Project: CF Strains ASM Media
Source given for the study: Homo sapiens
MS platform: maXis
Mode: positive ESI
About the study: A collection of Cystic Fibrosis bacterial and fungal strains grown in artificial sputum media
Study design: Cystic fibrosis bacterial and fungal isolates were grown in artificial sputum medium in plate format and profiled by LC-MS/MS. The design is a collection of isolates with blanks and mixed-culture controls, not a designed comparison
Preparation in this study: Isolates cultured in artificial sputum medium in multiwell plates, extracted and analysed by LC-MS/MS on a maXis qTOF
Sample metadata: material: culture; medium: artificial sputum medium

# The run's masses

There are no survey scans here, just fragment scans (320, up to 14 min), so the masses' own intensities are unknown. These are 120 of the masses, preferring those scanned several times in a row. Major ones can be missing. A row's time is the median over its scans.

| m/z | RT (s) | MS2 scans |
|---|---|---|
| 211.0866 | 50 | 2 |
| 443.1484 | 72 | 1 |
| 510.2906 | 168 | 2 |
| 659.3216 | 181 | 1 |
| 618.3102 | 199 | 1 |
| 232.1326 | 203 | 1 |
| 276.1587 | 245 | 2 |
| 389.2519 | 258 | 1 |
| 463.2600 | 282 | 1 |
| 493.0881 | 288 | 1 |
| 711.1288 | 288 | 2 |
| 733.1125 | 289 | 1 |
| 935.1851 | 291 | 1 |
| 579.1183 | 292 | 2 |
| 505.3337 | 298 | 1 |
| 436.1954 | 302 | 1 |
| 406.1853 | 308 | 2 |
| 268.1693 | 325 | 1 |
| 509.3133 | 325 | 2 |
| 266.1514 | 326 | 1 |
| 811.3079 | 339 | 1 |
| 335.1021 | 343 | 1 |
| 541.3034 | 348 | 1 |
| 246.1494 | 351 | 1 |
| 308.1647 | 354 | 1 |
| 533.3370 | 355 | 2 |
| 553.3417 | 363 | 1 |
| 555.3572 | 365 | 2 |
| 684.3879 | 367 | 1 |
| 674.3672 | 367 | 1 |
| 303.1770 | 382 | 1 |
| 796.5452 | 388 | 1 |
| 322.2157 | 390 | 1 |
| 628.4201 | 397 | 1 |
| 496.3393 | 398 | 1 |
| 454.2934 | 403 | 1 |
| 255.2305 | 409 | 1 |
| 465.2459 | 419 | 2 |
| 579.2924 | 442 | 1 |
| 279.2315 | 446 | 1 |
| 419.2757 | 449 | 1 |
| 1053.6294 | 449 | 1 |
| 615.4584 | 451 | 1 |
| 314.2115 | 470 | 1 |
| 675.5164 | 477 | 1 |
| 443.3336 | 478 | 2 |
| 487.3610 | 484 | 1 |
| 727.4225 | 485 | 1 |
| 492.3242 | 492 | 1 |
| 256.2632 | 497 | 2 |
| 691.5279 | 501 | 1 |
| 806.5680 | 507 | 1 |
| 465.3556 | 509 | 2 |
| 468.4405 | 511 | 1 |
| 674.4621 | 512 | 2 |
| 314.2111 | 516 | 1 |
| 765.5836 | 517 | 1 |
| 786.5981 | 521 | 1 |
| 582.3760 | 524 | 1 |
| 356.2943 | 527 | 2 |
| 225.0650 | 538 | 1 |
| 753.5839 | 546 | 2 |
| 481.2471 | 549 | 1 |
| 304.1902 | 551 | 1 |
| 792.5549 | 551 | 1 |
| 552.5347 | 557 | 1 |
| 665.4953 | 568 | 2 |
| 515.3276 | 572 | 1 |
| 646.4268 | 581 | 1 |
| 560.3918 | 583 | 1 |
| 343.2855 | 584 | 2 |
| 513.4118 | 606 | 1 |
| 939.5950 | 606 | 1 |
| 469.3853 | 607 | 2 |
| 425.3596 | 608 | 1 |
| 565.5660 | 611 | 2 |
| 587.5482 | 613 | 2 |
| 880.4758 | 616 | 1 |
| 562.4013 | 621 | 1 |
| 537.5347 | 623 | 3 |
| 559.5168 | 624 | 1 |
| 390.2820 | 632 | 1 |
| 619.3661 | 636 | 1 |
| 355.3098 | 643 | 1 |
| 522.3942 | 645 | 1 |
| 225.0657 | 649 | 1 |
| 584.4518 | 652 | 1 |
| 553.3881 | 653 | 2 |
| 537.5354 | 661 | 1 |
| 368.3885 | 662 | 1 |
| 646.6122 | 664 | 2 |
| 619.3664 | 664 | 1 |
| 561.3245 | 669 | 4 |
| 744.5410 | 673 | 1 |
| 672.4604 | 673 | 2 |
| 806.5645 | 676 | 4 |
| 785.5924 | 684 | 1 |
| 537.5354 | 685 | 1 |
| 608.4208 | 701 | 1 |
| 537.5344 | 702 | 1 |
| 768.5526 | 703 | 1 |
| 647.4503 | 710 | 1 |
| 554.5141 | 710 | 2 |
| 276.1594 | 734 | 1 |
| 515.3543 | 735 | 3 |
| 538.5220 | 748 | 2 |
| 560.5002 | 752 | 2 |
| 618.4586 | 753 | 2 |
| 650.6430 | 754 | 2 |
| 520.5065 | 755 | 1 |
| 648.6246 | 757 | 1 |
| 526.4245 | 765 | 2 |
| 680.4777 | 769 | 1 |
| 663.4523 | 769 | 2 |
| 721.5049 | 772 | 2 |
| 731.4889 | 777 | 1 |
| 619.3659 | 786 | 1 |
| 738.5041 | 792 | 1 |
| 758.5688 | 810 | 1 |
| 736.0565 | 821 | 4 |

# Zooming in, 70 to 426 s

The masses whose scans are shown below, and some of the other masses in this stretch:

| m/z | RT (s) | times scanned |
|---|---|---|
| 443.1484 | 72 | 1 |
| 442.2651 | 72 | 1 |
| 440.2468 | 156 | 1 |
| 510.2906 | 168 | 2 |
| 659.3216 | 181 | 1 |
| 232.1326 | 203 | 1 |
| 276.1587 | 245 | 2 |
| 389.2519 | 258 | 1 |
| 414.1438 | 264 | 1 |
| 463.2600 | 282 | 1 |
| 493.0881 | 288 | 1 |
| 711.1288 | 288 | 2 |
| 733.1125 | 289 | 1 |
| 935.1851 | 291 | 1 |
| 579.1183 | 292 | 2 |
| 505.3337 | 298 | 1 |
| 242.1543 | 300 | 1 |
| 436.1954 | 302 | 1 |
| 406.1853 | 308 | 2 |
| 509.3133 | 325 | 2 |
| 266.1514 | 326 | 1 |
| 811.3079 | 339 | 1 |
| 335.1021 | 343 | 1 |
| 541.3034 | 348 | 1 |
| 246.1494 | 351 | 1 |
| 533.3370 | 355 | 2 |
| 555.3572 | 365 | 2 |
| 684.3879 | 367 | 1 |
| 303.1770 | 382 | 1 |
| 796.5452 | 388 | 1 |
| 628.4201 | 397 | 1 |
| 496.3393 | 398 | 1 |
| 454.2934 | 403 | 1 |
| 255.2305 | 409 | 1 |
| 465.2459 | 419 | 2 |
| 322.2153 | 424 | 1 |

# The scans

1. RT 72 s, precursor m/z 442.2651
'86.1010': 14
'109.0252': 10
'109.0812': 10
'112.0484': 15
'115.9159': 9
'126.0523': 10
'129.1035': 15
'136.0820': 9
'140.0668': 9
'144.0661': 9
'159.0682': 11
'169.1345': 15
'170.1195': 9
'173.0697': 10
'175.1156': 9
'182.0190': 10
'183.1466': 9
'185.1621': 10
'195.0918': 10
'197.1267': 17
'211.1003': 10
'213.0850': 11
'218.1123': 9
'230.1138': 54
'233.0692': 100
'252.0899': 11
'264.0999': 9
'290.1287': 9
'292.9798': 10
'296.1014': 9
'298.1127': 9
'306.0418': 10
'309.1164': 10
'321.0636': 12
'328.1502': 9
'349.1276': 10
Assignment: Ion formula probably C20H36N5O6+. The call may need more than this one scan.

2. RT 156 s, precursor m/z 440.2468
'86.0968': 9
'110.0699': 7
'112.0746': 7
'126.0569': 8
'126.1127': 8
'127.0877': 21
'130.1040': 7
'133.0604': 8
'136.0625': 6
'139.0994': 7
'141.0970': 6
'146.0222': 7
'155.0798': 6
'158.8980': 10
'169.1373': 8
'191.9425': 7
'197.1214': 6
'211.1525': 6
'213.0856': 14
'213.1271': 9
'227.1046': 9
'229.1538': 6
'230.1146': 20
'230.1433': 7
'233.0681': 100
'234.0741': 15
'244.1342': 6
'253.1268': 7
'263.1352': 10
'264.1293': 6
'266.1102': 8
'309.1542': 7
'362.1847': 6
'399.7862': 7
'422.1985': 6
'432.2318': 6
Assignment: By mass alone: 127.0877 C6H11N2O+, 86.0968 C5H12N+.

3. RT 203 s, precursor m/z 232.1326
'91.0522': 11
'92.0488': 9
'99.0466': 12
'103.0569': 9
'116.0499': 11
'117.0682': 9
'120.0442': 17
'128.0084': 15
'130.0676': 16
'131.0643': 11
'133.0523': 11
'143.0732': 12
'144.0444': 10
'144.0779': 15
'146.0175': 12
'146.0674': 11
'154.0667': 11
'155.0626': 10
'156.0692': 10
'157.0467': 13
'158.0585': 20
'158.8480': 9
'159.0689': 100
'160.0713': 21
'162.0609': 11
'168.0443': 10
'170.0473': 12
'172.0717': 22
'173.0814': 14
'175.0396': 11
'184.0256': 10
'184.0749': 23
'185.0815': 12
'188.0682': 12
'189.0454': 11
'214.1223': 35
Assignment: Ion formula probably C14H18NO2+. Much of the strong signal is not assigned to this ion.

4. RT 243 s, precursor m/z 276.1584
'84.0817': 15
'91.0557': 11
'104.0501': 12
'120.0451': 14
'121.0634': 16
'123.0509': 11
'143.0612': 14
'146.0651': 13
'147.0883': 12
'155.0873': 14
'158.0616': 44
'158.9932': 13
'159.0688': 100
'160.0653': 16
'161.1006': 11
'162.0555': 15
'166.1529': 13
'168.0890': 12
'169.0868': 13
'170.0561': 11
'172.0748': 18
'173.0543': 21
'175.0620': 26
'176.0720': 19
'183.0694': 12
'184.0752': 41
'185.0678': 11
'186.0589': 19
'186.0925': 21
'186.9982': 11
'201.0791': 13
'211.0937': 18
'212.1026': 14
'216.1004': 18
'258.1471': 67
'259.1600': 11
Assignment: Losses from the precursor: H2O to 258.1471. By mass alone: 104.0501 C7H6N+, 84.0817 C5H10N+.

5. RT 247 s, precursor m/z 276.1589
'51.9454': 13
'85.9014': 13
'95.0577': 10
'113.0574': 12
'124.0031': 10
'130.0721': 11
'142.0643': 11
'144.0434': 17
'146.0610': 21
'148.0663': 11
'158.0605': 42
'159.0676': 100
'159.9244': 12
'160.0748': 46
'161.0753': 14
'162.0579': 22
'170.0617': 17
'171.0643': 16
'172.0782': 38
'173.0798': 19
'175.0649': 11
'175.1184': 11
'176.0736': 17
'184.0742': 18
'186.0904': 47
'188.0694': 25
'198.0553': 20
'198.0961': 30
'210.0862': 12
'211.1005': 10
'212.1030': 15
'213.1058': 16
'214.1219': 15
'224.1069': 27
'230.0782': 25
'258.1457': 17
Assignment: C16H22NO3+; most likely C16H21NO3 as [M+H]+. No structure assigned.

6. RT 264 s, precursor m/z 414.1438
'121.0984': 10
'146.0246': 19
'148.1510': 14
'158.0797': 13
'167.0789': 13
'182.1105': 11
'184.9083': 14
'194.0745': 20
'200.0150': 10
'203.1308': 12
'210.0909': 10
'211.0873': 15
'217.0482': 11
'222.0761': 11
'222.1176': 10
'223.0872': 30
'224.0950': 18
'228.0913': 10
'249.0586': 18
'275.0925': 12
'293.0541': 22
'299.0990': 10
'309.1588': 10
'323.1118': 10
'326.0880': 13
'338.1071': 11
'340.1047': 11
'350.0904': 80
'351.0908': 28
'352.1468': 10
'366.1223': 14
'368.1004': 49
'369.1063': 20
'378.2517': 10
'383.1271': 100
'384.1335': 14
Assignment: Losses from the precursor: CH2O to 384.1335, C2H6O to 368.1004.

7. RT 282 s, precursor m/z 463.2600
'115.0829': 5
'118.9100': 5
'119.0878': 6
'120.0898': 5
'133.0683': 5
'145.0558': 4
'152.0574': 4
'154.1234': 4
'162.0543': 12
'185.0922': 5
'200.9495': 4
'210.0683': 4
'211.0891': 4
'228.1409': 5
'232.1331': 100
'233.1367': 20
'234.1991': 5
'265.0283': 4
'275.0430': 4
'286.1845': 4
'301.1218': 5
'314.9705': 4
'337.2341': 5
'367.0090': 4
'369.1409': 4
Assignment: C28H35N2O4+; most likely C14H17NO2 as [2M+H]+. No structure assigned. Another ion of the same compound would help confirm this.
Peaks: 154.1234 C9H16NO+; 162.0543 C9H8NO2+; 185.0922 C8H13N2O3+; 232.1331 C14H18NO2+; 301.1218 C21H17O2+

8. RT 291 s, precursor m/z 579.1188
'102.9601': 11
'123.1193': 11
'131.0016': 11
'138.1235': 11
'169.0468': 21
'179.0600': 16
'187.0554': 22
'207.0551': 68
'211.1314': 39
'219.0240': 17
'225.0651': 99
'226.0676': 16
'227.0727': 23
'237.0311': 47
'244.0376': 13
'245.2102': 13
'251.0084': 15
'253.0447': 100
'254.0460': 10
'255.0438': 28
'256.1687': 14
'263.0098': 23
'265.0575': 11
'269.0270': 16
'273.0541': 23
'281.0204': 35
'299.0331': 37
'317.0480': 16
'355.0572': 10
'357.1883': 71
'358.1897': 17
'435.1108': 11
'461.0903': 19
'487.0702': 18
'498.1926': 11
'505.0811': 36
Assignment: Ion formula probably C27H23N4O9S+. A better scan would help confirm this.
Peaks: 169.0468 C3H9N2O6+; 227.0727 C11H15O3S+; 487.0702 C24H15N4O6S+; 505.0811 C24H17N4O7S+

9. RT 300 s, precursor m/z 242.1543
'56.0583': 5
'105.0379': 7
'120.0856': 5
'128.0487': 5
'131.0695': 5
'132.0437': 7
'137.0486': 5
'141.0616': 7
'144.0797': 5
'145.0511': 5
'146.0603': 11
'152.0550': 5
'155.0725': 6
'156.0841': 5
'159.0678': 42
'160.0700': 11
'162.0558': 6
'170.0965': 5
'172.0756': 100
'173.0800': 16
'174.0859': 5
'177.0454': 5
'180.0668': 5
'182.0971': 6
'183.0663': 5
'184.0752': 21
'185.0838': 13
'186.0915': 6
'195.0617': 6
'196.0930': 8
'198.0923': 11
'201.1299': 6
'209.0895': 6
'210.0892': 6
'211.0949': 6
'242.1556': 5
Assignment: The ion is C16H20NO+. Class: Quinolines and derivatives.
Peaks: 128.0487 C9H6N+; 132.0437 C8H6NO+; 144.0797 C10H10N+; 146.0603 C9H8NO+; 170.0965 C12H12N+; 172.0756 C11H10NO+; 182.0971 C13H12N+; 184.0752 C12H10NO+; 186.0915 C12H12NO+; 198.0923 C13H12NO+; 242.1556 C16H20NO+ (precursor)

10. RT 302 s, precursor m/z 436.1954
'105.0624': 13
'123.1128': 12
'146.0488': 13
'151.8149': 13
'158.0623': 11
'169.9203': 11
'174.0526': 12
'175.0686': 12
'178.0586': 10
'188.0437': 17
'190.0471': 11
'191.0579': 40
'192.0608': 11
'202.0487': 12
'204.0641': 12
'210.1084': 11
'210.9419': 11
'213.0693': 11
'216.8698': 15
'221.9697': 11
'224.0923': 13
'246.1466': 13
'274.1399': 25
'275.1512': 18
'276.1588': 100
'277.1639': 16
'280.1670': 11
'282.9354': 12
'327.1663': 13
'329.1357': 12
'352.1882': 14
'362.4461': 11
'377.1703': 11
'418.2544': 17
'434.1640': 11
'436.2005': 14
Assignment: Losses from the precursor: C6H10O5 to 274.1399.

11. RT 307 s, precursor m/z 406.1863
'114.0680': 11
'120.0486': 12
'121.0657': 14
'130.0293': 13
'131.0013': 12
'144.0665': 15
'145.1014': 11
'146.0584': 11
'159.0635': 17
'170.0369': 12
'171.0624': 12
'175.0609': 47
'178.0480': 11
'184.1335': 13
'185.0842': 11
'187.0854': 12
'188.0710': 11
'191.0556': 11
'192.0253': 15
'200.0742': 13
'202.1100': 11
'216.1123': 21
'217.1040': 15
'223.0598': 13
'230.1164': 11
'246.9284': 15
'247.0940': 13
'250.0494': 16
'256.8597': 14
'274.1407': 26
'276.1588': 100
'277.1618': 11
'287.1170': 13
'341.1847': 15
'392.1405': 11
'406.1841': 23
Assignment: Ion formula probably C21H28NO7+.
Peaks: 121.0657 C8H9O+; 144.0665 C6H10NO3+; 145.1014 C11H13+; 175.0609 C7H11O5+; 184.1335 C10H18NO2+; 188.0710 C11H10NO2+; 191.0556 C7H11O6+; 223.0598 C11H11O5+; 230.1164 C14H16NO2+; 276.1588 C16H22NO3+; 406.1841 C21H28NO7+ (precursor)

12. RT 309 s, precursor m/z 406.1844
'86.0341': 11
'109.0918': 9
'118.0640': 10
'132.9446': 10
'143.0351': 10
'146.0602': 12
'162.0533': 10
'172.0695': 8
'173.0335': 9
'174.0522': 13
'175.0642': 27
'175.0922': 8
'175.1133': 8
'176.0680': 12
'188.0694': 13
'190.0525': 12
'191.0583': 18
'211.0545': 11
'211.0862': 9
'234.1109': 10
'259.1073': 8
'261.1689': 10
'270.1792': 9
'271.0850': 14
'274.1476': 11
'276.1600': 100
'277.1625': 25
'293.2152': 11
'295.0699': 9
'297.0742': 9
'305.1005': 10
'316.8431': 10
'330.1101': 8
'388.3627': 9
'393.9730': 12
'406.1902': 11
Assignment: Ion formula probably C21H28NO7+. A better scan would help confirm this.
Peaks: 118.0640 C8H8N+; 143.0351 C6H7O4+; 146.0602 C9H8NO+; 175.1133 C12H15O+; 188.0694 C11H10NO2+; 234.1109 C13H16NO3+; 276.1600 C16H22NO3+; 305.1005 C16H17O6+; 406.1902 C21H28NO7+ (precursor)

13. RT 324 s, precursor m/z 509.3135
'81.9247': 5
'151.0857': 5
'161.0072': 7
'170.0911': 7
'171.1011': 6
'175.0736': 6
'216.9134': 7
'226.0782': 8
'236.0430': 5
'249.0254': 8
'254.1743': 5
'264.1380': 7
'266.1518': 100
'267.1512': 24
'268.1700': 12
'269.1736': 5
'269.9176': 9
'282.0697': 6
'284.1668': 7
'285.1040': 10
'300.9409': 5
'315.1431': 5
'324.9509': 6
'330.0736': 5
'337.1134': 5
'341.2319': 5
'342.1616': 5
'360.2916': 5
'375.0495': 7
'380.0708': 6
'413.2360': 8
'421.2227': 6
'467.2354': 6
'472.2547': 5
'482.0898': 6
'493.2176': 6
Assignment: Ion formula probably C32H42N2NaO2+. Another ion of the same compound would help confirm this.
Peaks: 151.0857 C8H11N2O+; 175.0736 C9H12NaO2+; 267.1512 C17H19N2O+; 268.1700 C18H22NO+; 284.1668 C18H22NO2+; 285.1040 C19H13N2O+; 360.2916 C23H38NO2+; 421.2227 C27H30N2NaO+

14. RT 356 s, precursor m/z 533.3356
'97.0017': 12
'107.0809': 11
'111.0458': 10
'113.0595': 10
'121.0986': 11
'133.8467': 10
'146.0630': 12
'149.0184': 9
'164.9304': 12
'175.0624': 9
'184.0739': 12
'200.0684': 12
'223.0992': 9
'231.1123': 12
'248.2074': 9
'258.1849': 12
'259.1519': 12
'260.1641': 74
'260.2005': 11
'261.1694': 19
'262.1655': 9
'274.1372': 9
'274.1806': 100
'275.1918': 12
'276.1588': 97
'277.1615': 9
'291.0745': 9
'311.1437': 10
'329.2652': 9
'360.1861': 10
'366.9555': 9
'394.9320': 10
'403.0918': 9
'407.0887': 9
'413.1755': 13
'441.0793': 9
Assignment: By mass alone: 107.0809 C3H11N2O2+. Formula candidates: C26H50N2O7P+, score 0.24.

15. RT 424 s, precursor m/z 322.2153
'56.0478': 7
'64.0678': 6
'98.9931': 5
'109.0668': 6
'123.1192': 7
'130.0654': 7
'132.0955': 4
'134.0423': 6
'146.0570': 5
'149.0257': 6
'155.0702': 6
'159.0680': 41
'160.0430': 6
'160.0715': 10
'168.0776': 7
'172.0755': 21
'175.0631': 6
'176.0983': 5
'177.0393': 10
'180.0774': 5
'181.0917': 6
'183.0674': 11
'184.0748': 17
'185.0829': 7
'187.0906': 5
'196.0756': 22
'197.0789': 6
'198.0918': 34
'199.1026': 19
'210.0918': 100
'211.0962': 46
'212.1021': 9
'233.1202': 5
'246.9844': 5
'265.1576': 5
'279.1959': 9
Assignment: Ion formula probably C20H29NNaO+. Another ion of the same compound would help confirm this. Much of the strong signal is not assigned to this ion.

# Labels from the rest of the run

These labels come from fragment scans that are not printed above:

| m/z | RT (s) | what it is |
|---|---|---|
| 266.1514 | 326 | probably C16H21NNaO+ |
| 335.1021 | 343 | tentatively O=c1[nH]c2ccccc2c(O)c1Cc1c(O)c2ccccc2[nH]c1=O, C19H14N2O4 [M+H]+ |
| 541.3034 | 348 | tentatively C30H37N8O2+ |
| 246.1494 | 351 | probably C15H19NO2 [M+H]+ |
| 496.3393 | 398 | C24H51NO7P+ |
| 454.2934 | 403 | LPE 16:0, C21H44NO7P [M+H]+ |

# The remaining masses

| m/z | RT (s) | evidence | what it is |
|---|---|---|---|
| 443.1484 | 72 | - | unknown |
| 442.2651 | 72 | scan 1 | tentatively C20H36N5O6+ |
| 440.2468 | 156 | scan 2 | unknown |
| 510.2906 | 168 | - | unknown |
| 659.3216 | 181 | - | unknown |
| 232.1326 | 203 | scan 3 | tentatively C14H18NO2+ (the spectrum may be mixed) |
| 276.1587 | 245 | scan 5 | probably C16H21NO3 [M+H]+ |
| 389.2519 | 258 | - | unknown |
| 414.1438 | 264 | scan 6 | unknown |
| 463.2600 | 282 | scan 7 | probably C14H17NO2 [2M+H]+ |
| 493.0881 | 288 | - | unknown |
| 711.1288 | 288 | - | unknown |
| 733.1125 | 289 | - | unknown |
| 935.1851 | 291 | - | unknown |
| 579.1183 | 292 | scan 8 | tentatively C27H23N4O9S+ |
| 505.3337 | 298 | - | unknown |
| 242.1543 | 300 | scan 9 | C16H20NO+ |
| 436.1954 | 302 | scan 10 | unknown |
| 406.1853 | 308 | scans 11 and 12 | tentatively C21H28NO7+ |
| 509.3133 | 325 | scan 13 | tentatively C32H42N2NaO2+ |
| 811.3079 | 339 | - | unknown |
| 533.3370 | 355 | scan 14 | unknown |
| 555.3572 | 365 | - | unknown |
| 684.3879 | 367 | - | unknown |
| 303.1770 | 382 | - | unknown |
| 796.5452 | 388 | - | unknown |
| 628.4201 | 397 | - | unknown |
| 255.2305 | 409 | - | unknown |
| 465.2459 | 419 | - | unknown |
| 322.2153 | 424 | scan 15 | tentatively C20H29NNaO+ (the spectrum may be mixed) |